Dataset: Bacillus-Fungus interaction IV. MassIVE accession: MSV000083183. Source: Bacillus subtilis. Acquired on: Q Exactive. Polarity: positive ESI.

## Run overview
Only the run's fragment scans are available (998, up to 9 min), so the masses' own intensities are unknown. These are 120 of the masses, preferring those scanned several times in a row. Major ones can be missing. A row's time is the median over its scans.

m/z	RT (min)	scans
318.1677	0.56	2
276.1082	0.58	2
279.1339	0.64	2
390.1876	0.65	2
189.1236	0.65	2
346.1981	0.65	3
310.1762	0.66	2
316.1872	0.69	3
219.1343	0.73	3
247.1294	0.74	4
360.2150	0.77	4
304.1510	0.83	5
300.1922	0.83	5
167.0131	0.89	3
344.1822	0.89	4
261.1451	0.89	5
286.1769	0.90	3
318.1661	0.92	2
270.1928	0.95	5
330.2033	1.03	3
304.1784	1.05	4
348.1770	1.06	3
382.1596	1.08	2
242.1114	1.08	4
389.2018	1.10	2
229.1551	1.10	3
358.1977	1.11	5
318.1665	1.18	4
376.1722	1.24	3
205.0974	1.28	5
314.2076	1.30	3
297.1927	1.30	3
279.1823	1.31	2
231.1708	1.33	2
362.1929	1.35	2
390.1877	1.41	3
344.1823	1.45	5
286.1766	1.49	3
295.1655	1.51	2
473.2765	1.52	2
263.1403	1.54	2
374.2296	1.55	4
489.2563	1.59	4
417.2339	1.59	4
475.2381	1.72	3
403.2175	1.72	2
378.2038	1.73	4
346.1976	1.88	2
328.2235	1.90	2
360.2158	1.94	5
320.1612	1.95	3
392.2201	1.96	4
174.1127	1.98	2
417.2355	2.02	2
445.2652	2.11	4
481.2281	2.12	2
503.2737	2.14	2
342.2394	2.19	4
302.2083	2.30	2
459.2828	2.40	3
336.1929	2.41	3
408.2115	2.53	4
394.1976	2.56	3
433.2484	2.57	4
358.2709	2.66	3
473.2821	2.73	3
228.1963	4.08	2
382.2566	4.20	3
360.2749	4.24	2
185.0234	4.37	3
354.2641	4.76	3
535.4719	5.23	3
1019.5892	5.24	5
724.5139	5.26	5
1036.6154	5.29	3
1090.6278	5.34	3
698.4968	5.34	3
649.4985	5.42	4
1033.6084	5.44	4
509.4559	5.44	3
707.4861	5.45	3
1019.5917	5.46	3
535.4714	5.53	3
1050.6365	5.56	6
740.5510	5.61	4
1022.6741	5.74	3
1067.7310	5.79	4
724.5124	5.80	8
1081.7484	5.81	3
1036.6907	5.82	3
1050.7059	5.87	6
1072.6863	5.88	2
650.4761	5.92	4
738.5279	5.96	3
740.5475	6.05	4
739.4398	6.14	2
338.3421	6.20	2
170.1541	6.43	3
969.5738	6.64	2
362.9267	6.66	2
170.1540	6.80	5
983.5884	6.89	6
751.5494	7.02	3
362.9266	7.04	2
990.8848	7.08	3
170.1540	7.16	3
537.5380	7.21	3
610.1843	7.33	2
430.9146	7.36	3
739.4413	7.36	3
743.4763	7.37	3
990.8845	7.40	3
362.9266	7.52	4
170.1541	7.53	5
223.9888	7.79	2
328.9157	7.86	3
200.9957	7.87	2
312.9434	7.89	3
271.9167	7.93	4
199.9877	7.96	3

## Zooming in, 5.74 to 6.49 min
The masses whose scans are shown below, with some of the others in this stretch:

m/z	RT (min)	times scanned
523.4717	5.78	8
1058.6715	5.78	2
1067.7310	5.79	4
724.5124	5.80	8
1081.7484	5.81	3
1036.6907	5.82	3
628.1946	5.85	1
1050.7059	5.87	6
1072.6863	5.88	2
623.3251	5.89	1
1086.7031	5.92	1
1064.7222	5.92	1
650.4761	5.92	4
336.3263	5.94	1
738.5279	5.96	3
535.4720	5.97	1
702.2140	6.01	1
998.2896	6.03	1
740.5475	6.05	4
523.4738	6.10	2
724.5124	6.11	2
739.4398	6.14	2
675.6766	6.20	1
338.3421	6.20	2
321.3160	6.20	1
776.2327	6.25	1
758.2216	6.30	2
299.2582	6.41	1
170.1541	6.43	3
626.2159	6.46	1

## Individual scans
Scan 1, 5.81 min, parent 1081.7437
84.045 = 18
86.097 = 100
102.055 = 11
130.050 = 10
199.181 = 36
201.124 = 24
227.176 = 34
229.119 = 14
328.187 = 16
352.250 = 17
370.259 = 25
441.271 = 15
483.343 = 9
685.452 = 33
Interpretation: C55H101N8O13+; most likely C55H97N7O13 as [M+NH4]+. No structure assigned. Likely class: Peptidomimetics.
Annotated peaks:
  84.045 C4H6NO+
  86.097 C5H12N+
  102.055 C4H8NO2+
  130.050 C5H8NO3+
  199.181 C11H23N2O+
  201.124 C9H17N2O3+
  227.176 C12H23N2O2+
  229.119 C10H17N2O4+

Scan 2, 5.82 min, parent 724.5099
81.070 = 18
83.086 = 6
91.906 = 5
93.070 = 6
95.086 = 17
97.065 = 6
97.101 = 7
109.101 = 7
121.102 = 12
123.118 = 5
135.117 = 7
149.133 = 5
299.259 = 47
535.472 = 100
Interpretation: PG 31:1, C37H71O10P, [M+NH4]+; phosphatidylglycerol (or its isomer BMP) by its class-specific fragments.
Annotated peaks:
  81.070 C6H9+
  83.086 C6H11+
  93.070 C7H9+
  95.086 C7H11+
  97.065 C6H9O+
  97.101 C7H13+
  109.101 C8H13+
  121.102 C9H13+
  123.118 C9H15+
  135.117 C10H15+
  149.133 C11H17+
  299.259 C18H35O3+
  535.472 C34H63O4+

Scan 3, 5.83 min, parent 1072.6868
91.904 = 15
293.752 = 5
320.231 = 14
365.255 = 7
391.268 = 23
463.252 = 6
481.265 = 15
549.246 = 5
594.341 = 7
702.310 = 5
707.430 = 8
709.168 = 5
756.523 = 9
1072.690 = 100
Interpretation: C54H95N7NaO13+; most likely C54H95N7O13 as [M+Na]+. No structure assigned.
Structure candidates for C54H95N7O13 [M+Na]+, most likely first:
  Surfactin D, CC(C)CCCCCCCCCCC1CC(=O)NC(CCC(=O)O)C(=O)NC(CC(C)C)C(=O)NC(CC(C)C)C(=O)NC(C(C)C)C(=O)NC(CC(=O)O)C(=O)NC(CC(C)C)C(=O)NC(CC(C)C)C(=O)O1 (7%)
  CCC(C)CCCCCCCCC1CC(=O)NC(CCC(=O)OC)C(=O)NC(CC(C)C)C(=O)NC(CC(C)C)C(=O)NC(C(C)C)C(=O)NC(CC(=O)O)C(=O)NC(CC(C)C)C(=O)NC(CC(C)C)C(=O)O1 (5%)
  other (88%)

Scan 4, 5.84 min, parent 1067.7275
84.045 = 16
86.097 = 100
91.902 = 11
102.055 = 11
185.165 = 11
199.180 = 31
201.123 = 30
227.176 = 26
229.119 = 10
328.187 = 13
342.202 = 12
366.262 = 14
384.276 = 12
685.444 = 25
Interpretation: Surfactin D, CC(C)CCCCCCCCCCC1CC(=O)NC(CCC(=O)O)C(=O)NC(CC(C)C)C(=O)NC(CC(C)C)C(=O)NC(C(C)C)C(=O)NC(CC(=O)O)C(=O)NC(CC(C)C)C(=O)NC(CC(C)C)C(=O)O1 or a close isomer (C54H95N7O13, [M+NH4]+).
Structure candidates for C54H95N7O13 [M+NH4]+, most likely first:
  Surfactin D, CC(C)CCCCCCCCCCC1CC(=O)NC(CCC(=O)O)C(=O)NC(CC(C)C)C(=O)NC(CC(C)C)C(=O)NC(C(C)C)C(=O)NC(CC(=O)O)C(=O)NC(CC(C)C)C(=O)NC(CC(C)C)C(=O)O1 (14%)
  CCCCCCCCCCCCCC1CC(=O)NC(CCC(=O)O)C(=O)NC(CC(C)C)C(=O)NC(CC(C)C)C(=O)NC(C(C)C)C(=O)NC(CC(=O)O)C(=O)NC(CC(C)C)C(=O)NC(CC(C)C)C(=O)O1 (in silico) (4%)
  other (82%)
Annotated peaks:
  84.045 C4H6NO+
  86.097 C5H12N+
  102.055 C4H8NO2+
  185.165 C10H21N2O+
  199.180 C11H23N2O+
  201.123 C9H17N2O3+
  227.176 C12H23N2O2+
  328.187 C15H26N3O5+
  342.202 C16H28N3O5+
  366.262 C17H32N7O2+

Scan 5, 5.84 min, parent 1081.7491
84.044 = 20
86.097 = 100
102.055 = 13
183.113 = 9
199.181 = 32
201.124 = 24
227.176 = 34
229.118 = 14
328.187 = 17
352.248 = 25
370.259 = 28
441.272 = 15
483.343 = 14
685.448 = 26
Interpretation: C55H101N8O13+; most likely C55H97N7O13 as [M+NH4]+. No structure assigned.
Annotated peaks:
  84.044 C4H6NO+
  86.097 C5H12N+
  102.055 C4H8NO2+
  183.113 C9H15N2O2+
  199.181 C11H23N2O+
  201.124 C9H17N2O3+
  227.176 C12H23N2O2+
  229.118 C10H17N2O4+
  328.187 C15H26N3O5+
  352.248 C20H34NO4+

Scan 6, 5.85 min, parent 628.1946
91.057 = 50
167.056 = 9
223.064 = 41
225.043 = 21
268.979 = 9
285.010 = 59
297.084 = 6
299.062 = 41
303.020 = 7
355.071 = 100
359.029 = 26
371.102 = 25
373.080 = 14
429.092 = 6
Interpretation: Likely siloxane background ion.

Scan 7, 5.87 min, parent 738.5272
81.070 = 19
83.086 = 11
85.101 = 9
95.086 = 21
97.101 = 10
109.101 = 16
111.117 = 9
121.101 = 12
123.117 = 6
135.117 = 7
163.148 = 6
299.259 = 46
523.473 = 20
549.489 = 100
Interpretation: phosphatidylglycerol (or its isomer BMP); PG 32:1; C38H73O10P; [M+NH4]+.
Annotated peaks:
  81.070 C6H9+
  83.086 C6H11+
  85.101 C6H13+
  95.086 C7H11+
  97.101 C7H13+
  109.101 C8H13+
  111.117 C8H15+
  121.101 C9H13+
  123.117 C9H15+
  135.117 C10H15+
  163.148 C12H19+
  299.259 C18H35O3+
  523.473 C33H63O4+
  549.489 C35H65O4+

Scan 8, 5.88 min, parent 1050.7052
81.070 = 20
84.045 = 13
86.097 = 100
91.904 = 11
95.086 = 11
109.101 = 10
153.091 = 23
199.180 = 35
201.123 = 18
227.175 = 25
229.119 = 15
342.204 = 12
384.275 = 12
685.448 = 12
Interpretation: Elutes with scan 4, and the two masses fit one molecule, C54H95N7O13, as [M+NH4]+ there and [M+H]+ here. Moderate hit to Surfactin D, CC(C)CCCCCCCCCCC1CC(=O)NC(CCC(=O)O)C(=O)NC(CC(C)C)C(=O)NC(CC(C)C)C(=O)NC(C(C)C)C(=O)NC(CC(=O)O)C(=O)NC(CC(C)C)C(=O)NC(CC(C)C)C(=O)O1; C54H95N7O13 as [M+H]+. The formula is firmer than the structure. Chain, branch and double-bond positions are not determined.
Annotated peaks:
  84.045 C4H6NO+
  86.097 C5H12N+
  199.180 C11H23N2O+
  201.123 C9H17N2O3+
  227.175 C12H23N2O2+

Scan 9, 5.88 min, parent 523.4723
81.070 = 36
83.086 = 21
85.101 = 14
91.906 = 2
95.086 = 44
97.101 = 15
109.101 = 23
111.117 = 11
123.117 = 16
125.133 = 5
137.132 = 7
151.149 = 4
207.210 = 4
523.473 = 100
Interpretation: Best ion formula, uncertain: C33H63O4+.
Annotated peaks:
  81.070 C6H9+
  83.086 C6H11+
  85.101 C6H13+
  95.086 C7H11+
  97.101 C7H13+
  109.101 C8H13+
  111.117 C8H15+
  123.117 C9H15+
  125.133 C9H17+
  137.132 C10H17+
  151.149 C11H19+
  523.473 precursor

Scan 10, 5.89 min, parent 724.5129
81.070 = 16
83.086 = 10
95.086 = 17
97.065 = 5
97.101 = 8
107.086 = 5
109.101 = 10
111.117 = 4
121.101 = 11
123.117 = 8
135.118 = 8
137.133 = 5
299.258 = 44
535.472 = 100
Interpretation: PG 31:1, C37H71O10P, [M+NH4]+; phosphatidylglycerol (or its isomer BMP) by its class-specific fragments. Only the total of carbons and double bonds is known.
Annotated peaks:
  81.070 C6H9+
  83.086 C6H11+
  95.086 C7H11+
  97.065 C6H9O+
  97.101 C7H13+
  107.086 C8H11+
  109.101 C8H13+
  111.117 C8H15+
  121.101 C9H13+
  123.117 C9H15+
  135.118 C10H15+
  137.133 C10H17+
  299.258 C18H35O3+
  535.472 C34H63O4+

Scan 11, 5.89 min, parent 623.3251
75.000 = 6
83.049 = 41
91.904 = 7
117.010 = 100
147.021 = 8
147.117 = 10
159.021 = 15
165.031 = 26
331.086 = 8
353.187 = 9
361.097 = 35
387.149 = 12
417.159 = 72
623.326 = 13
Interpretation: By mass alone: 147.117 C11H15+, 83.049 C5H7O+.

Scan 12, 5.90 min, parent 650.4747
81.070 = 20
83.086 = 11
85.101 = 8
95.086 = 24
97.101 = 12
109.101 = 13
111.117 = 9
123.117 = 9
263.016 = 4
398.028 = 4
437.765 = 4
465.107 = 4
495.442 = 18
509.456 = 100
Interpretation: [M+H]+ of PE 29:0, C34H68NO8P (rule-based lipid annotation).
Annotated peaks:
  81.070 C6H9+
  83.086 C6H11+
  85.101 C6H13+
  95.086 C7H11+
  97.101 C7H13+
  109.101 C8H13+
  111.117 C8H15+
  123.117 C9H15+
  495.442 C31H59O4+ (loss of C3H10NO4P)
  509.456 C32H61O4+ (loss of C2H8NO4P)

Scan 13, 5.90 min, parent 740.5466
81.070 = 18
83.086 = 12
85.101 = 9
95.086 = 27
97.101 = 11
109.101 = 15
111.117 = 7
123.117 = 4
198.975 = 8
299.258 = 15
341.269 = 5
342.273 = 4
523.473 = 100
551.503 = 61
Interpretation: PG 32:0, C38H75O10P, [M+NH4]+; phosphatidylglycerol (or its isomer BMP) by its class-specific fragments.
Annotated peaks:
  81.070 C6H9+
  83.086 C6H11+
  85.101 C6H13+
  95.086 C7H11+
  97.101 C7H13+
  109.101 C8H13+
  111.117 C8H15+
  123.117 C9H15+
  299.258 C18H35O3+
  341.269 C20H37O4+
  523.473 C33H63O4+
  551.503 C35H67O4+

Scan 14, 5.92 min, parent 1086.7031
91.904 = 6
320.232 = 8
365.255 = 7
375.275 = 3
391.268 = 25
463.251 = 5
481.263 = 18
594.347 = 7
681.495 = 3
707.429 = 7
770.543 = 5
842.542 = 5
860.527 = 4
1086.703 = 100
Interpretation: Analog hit: Surfactin B | CC(C)CCCCCCCCC1CC(=O)NC(CCC(=O)O)C(=O)NC(CC(C)C)C(=O)NC(CC(C)C)C(=O)NC(C(C)C)C(=O)NC(CC(=O)O)C(=O)NC(CC(C)C)C(=O)NC(CC(C)C)C(=O)O1 | [M+Na]+ | delta +42.0470 | +C3H6. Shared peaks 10, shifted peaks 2. Ion C55H97N7NaO13+, neutral C55H97N7O13. Treat the relationship as a lead only.

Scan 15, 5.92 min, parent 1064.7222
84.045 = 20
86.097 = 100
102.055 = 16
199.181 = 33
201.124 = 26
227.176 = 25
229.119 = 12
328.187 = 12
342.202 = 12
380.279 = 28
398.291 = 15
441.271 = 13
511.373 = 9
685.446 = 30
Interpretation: Appears at about the same time as scan 14, and the two masses fit one molecule, C55H97N7O13, as [M+Na]+ there and [M+H]+ here. So this ion is probably C55H98N7O13+.
Annotated peaks:
  84.045 C4H6NO+
  86.097 C5H12N+
  102.055 C4H8NO2+
  199.181 C11H23N2O+
  201.124 C9H17N2O3+
  227.176 C12H23N2O2+
  342.202 C16H28N3O5+

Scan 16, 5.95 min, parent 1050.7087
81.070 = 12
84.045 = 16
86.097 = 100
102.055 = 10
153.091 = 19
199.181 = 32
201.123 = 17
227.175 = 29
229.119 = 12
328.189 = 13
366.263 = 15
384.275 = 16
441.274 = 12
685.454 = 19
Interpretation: Comes out with scan 4, and together they fit one molecule, C54H95N7O13, as [M+NH4]+ there and [M+H]+ here. That would make the ion C54H96N7O13+.
Structure candidates for C54H95N7O13 [M+H]+, most likely first:
  Surfactin D, CC(C)CCCCCCCCCCC1CC(=O)NC(CCC(=O)O)C(=O)NC(CC(C)C)C(=O)NC(CC(C)C)C(=O)NC(C(C)C)C(=O)NC(CC(=O)O)C(=O)NC(CC(C)C)C(=O)NC(CC(C)C)C(=O)O1 (15%)
  CCCCCCCCCCCCCC1CC(=O)NC(CCC(=O)O)C(=O)NC(CC(C)C)C(=O)NC(CC(C)C)C(=O)NC(C(C)C)C(=O)NC(CC(=O)O)C(=O)NC(CC(C)C)C(=O)NC(CC(C)C)C(=O)O1 (in silico) (14%)
  CCC(C)C1NC(=O)C(CC(C)C)NC(=O)C(CC(=O)O)NC(=O)C(C(C)C)NC(=O)C(CC(C)C)NC(=O)C(CC(C)C)NC(=O)C(CCC(=O)O)NC(=O)CC(CCCCCCCCCCC(C)C)OC1=O (in silico) (4%)
  other (67%)
Annotated peaks:
  81.070 C6H9+
  84.045 C4H6NO+
  86.097 C5H12N+
  102.055 C4H8NO2+
  153.091 C9H13O2+
  199.181 C11H23N2O+
  201.123 C9H17N2O3+
  227.175 C12H23N2O2+

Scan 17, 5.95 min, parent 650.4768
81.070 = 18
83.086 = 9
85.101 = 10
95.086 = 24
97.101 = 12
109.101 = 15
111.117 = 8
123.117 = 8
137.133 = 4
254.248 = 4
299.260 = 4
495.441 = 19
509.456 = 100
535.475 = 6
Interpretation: [M+H]+ of PE 29:0, C34H68NO8P (rule-based lipid annotation).
Annotated peaks:
  81.070 C6H9+
  83.086 C6H11+
  85.101 C6H13+
  95.086 C7H11+
  97.101 C7H13+
  109.101 C8H13+
  111.117 C8H15+
  123.117 C9H15+
  137.133 C10H17+
  495.441 C31H59O4+ (loss of C3H10NO4P)
  509.456 C32H61O4+ (loss of C2H8NO4P)

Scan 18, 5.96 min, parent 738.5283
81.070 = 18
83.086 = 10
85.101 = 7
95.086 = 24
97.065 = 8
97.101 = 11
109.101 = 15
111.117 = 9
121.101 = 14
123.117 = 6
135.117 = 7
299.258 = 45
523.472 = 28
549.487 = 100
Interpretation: PG 32:1, C38H73O10P, [M+NH4]+; phosphatidylglycerol (or its isomer BMP) by its class-specific fragments. Sum composition; the individual chains are not resolved.
Annotated peaks:
  81.070 C6H9+
  83.086 C6H11+
  85.101 C6H13+
  95.086 C7H11+
  97.065 C6H9O+
  97.101 C7H13+
  109.101 C8H13+
  111.117 C8H15+
  121.101 C9H13+
  123.117 C9H15+
  135.117 C10H15+
  299.258 C18H35O3+
  523.472 C33H63O4+
  549.487 C35H65O4+

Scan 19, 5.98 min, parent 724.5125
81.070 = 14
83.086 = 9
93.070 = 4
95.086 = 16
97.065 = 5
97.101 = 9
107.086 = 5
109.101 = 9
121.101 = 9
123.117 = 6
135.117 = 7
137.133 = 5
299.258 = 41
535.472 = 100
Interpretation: PG 31:1, C37H71O10P, [M+NH4]+; phosphatidylglycerol (or its isomer BMP) by its class-specific fragments.
Annotated peaks:
  81.070 C6H9+
  83.086 C6H11+
  93.070 C7H9+
  95.086 C7H11+
  97.065 C6H9O+
  97.101 C7H13+
  107.086 C8H11+
  109.101 C8H13+
  121.101 C9H13+
  123.117 C9H15+
  135.117 C10H15+
  137.133 C10H17+
  299.258 C18H35O3+
  535.472 C34H63O4+

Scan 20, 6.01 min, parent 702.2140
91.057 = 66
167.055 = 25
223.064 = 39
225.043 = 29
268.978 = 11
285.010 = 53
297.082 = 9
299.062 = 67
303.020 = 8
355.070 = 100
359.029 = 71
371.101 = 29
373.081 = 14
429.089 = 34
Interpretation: Likely siloxane background ion.

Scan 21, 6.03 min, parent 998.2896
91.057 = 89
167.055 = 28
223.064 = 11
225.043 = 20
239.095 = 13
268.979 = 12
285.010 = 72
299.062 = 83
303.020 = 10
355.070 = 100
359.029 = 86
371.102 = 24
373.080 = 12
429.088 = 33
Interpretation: Likely siloxane background ion.

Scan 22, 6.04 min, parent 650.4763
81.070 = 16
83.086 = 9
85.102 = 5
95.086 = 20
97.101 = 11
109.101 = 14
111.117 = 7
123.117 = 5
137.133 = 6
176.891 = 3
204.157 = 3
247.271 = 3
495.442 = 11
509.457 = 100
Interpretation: Fragments are those of a phosphatidylethanolamine. Mass fits PE 29:0, C34H68NO8P, as [M+H]+.
Annotated peaks:
  81.070 C6H9+
  83.086 C6H11+
  85.102 C6H13+
  95.086 C7H11+
  97.101 C7H13+
  109.101 C8H13+
  111.117 C8H15+
  123.117 C9H15+
  137.133 C10H17+
  495.442 C31H59O4+ (loss of C3H10NO4P)
  509.457 C32H61O4+ (loss of C2H8NO4P)

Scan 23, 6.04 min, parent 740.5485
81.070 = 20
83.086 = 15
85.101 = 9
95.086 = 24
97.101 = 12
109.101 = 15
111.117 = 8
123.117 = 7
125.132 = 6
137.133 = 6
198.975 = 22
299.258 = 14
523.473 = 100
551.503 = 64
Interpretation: Best ion formula, uncertain: C38H79NO10P+.
Annotated peaks:
  81.070 C6H9+
  83.086 C6H11+
  85.101 C6H13+
  95.086 C7H11+
  97.101 C7H13+
  109.101 C8H13+
  111.117 C8H15+
  123.117 C9H15+
  125.132 C9H17+
  137.133 C10H17+
  299.258 C18H35O3+
  523.473 C33H63O4+
  551.503 C35H67O4+

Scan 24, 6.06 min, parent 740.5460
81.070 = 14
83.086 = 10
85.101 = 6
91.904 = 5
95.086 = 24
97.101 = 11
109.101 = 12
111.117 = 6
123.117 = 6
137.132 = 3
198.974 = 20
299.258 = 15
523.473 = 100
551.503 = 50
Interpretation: PG 32:0, C38H75O10P, [M+NH4]+; phosphatidylglycerol (or its isomer BMP) by its class-specific fragments.
Annotated peaks:
  81.070 C6H9+
  83.086 C6H11+
  85.101 C6H13+
  95.086 C7H11+
  97.101 C7H13+
  109.101 C8H13+
  111.117 C8H15+
  123.117 C9H15+
  299.258 C18H35O3+
  523.473 C33H63O4+
  551.503 C35H67O4+

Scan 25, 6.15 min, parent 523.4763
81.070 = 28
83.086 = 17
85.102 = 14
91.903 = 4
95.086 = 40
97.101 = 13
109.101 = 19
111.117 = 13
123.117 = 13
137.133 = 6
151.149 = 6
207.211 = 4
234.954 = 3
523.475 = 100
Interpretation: By mass alone: 151.149 C11H19+, 137.133 C10H17+, 123.117 C9H15+, 111.117 C8H15+, 109.101 C8H13+, 97.101 C7H13+, 95.086 C7H11+, 85.102 C6H13+, 83.086 C6H11+, 81.070 C6H9+.

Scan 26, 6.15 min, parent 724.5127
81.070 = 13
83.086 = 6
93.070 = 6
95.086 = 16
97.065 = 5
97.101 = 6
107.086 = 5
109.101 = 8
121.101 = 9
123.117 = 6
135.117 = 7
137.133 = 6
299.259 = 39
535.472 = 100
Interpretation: [M+NH4]+ of PG 31:1, C37H71O10P (rule-based lipid annotation). Only the total of carbons and double bonds is known.
Annotated peaks:
  81.070 C6H9+
  83.086 C6H11+
  93.070 C7H9+
  95.086 C7H11+
  97.065 C6H9O+
  97.101 C7H13+
  107.086 C8H11+
  109.101 C8H13+
  121.101 C9H13+
  123.117 C9H15+
  135.117 C10H15+
  137.133 C10H17+
  299.259 C18H35O3+
  535.472 C34H63O4+

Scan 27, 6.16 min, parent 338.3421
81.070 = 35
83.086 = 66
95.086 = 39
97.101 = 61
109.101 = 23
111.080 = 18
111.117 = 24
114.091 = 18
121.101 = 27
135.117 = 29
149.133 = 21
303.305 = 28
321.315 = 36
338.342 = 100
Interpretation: Composition C22H44NO+; not identified further. May be an in-source fragment.
Annotated peaks:
  81.070 C6H9+
  83.086 C6H11+
  95.086 C7H11+
  97.101 C7H13+
  109.101 C8H13+
  111.080 C7H11O+
  111.117 C8H15+
  114.091 C6H12NO+
  121.101 C9H13+
  135.117 C10H15+
  149.133 C11H17+
  303.305 C22H39+ (loss of H2O + NH3)
  321.315 C22H41O+ (loss of NH3)
  338.342 precursor

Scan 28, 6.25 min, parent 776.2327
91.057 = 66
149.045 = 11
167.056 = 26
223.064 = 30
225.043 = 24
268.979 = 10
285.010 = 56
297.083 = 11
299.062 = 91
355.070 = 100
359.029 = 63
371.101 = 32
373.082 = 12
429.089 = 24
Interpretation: Likely siloxane background ion.

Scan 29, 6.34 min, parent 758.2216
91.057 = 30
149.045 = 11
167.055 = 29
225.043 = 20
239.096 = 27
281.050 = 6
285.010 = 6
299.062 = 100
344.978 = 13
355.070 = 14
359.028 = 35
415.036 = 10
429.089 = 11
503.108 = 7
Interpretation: Likely siloxane background ion.

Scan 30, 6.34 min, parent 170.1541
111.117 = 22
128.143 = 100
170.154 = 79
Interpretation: C10H20NO+; most likely C10H19NO as [M+H]+. No structure assigned.
Annotated peaks:
  111.117 C8H15+ (loss of C2H5NO)
  128.143 C8H18N+ (loss of C2H2O)
  170.154 precursor

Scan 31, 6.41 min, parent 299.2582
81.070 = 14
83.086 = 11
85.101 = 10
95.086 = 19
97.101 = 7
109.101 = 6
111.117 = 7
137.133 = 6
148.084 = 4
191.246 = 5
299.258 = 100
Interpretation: A weak lead: MG 15:0, C18H36O4, [M+H-H2O]+.
Annotated peaks:
  81.070 C6H9+
  83.086 C6H11+
  85.101 C6H13+
  95.086 C7H11+
  97.101 C7H13+
  109.101 C8H13+ (loss of C10H22O3)
  111.117 C8H15+ (loss of C10H20O3)
  137.133 C10H17+ (loss of C8H18O3)
  299.258 precursor

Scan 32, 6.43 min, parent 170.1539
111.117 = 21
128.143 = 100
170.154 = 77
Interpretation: C10H20NO+; most likely C10H19NO as [M+H]+. No structure assigned.
Annotated peaks:
  111.117 C8H15+ (loss of C2H5NO)
  128.143 C8H18N+ (loss of C2H2O)
  170.154 precursor

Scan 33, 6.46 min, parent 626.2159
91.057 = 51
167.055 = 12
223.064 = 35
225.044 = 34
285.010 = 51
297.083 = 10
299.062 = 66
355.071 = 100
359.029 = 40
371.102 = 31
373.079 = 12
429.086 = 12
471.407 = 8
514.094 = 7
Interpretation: Likely siloxane background ion.

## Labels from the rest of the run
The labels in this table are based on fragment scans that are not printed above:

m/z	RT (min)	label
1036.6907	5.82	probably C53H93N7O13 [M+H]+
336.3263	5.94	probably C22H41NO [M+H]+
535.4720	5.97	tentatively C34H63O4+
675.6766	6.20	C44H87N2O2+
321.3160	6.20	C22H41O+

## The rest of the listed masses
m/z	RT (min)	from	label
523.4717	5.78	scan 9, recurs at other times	tentatively C33H63O4+ (perhaps background, or a peak's tail)
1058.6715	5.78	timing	probably [M+Na]+ of the molecule that gives 1036.6907 (C53H93N7O13)
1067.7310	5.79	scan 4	Surfactin D or an isomer, C54H95N7O13 [M+NH4]+
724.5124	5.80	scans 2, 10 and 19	PG 31:1 or its isomer BMP, C37H71O10P [M+NH4]+
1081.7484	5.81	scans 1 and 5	probably C55H97N7O13 [M+NH4]+
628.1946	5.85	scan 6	probably a siloxane background ion
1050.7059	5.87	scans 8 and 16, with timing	probably [M+H]+ of the molecule that gives 1067.7310 (Surfactin D or an isomer)
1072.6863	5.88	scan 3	probably C54H95N7O13 [M+Na]+
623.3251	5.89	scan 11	unknown
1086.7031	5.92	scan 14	probably C55H97N7O13 [M+Na]+
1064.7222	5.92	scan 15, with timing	probably [M+H]+ of the molecule that gives 1086.7031 (C55H97N7O13)
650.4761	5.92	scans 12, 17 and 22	PE 29:0, C34H68NO8P [M+H]+
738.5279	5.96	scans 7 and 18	PG 32:1 or its isomer BMP, C38H73O10P [M+NH4]+
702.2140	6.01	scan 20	probably a siloxane background ion
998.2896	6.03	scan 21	probably a siloxane background ion
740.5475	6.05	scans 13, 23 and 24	PG 32:0 or its isomer BMP, C38H75O10P [M+NH4]+
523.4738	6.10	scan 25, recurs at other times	unknown (perhaps background, or a peak's tail)
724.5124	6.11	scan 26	PG 31:1 or its isomer BMP, C37H71O10P [M+NH4]+
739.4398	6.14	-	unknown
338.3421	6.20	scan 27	C22H44NO+
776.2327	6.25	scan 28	probably a siloxane background ion
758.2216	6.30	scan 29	probably a siloxane background ion
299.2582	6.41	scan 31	tentatively MG 15:0, C18H36O4 [M+H-H2O]+
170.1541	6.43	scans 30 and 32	probably C10H19NO [M+H]+
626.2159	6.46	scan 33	probably a siloxane background ion

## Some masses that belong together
- At 5.79 min, 2 masses probably come from one molecule, Surfactin D or an isomer (C54H95N7O13): 1067.7310 [M+NH4]+ and 1050.7059 [M+H]+.
- At 5.82 min, 2 masses probably come from one molecule, C53H93N7O13: 1036.6907 [M+H]+ and 1058.6715 [M+Na]+.
- At 5.92 min, 2 masses probably come from one molecule, C55H97N7O13: 1086.7031 [M+Na]+ and 1064.7222 [M+H]+.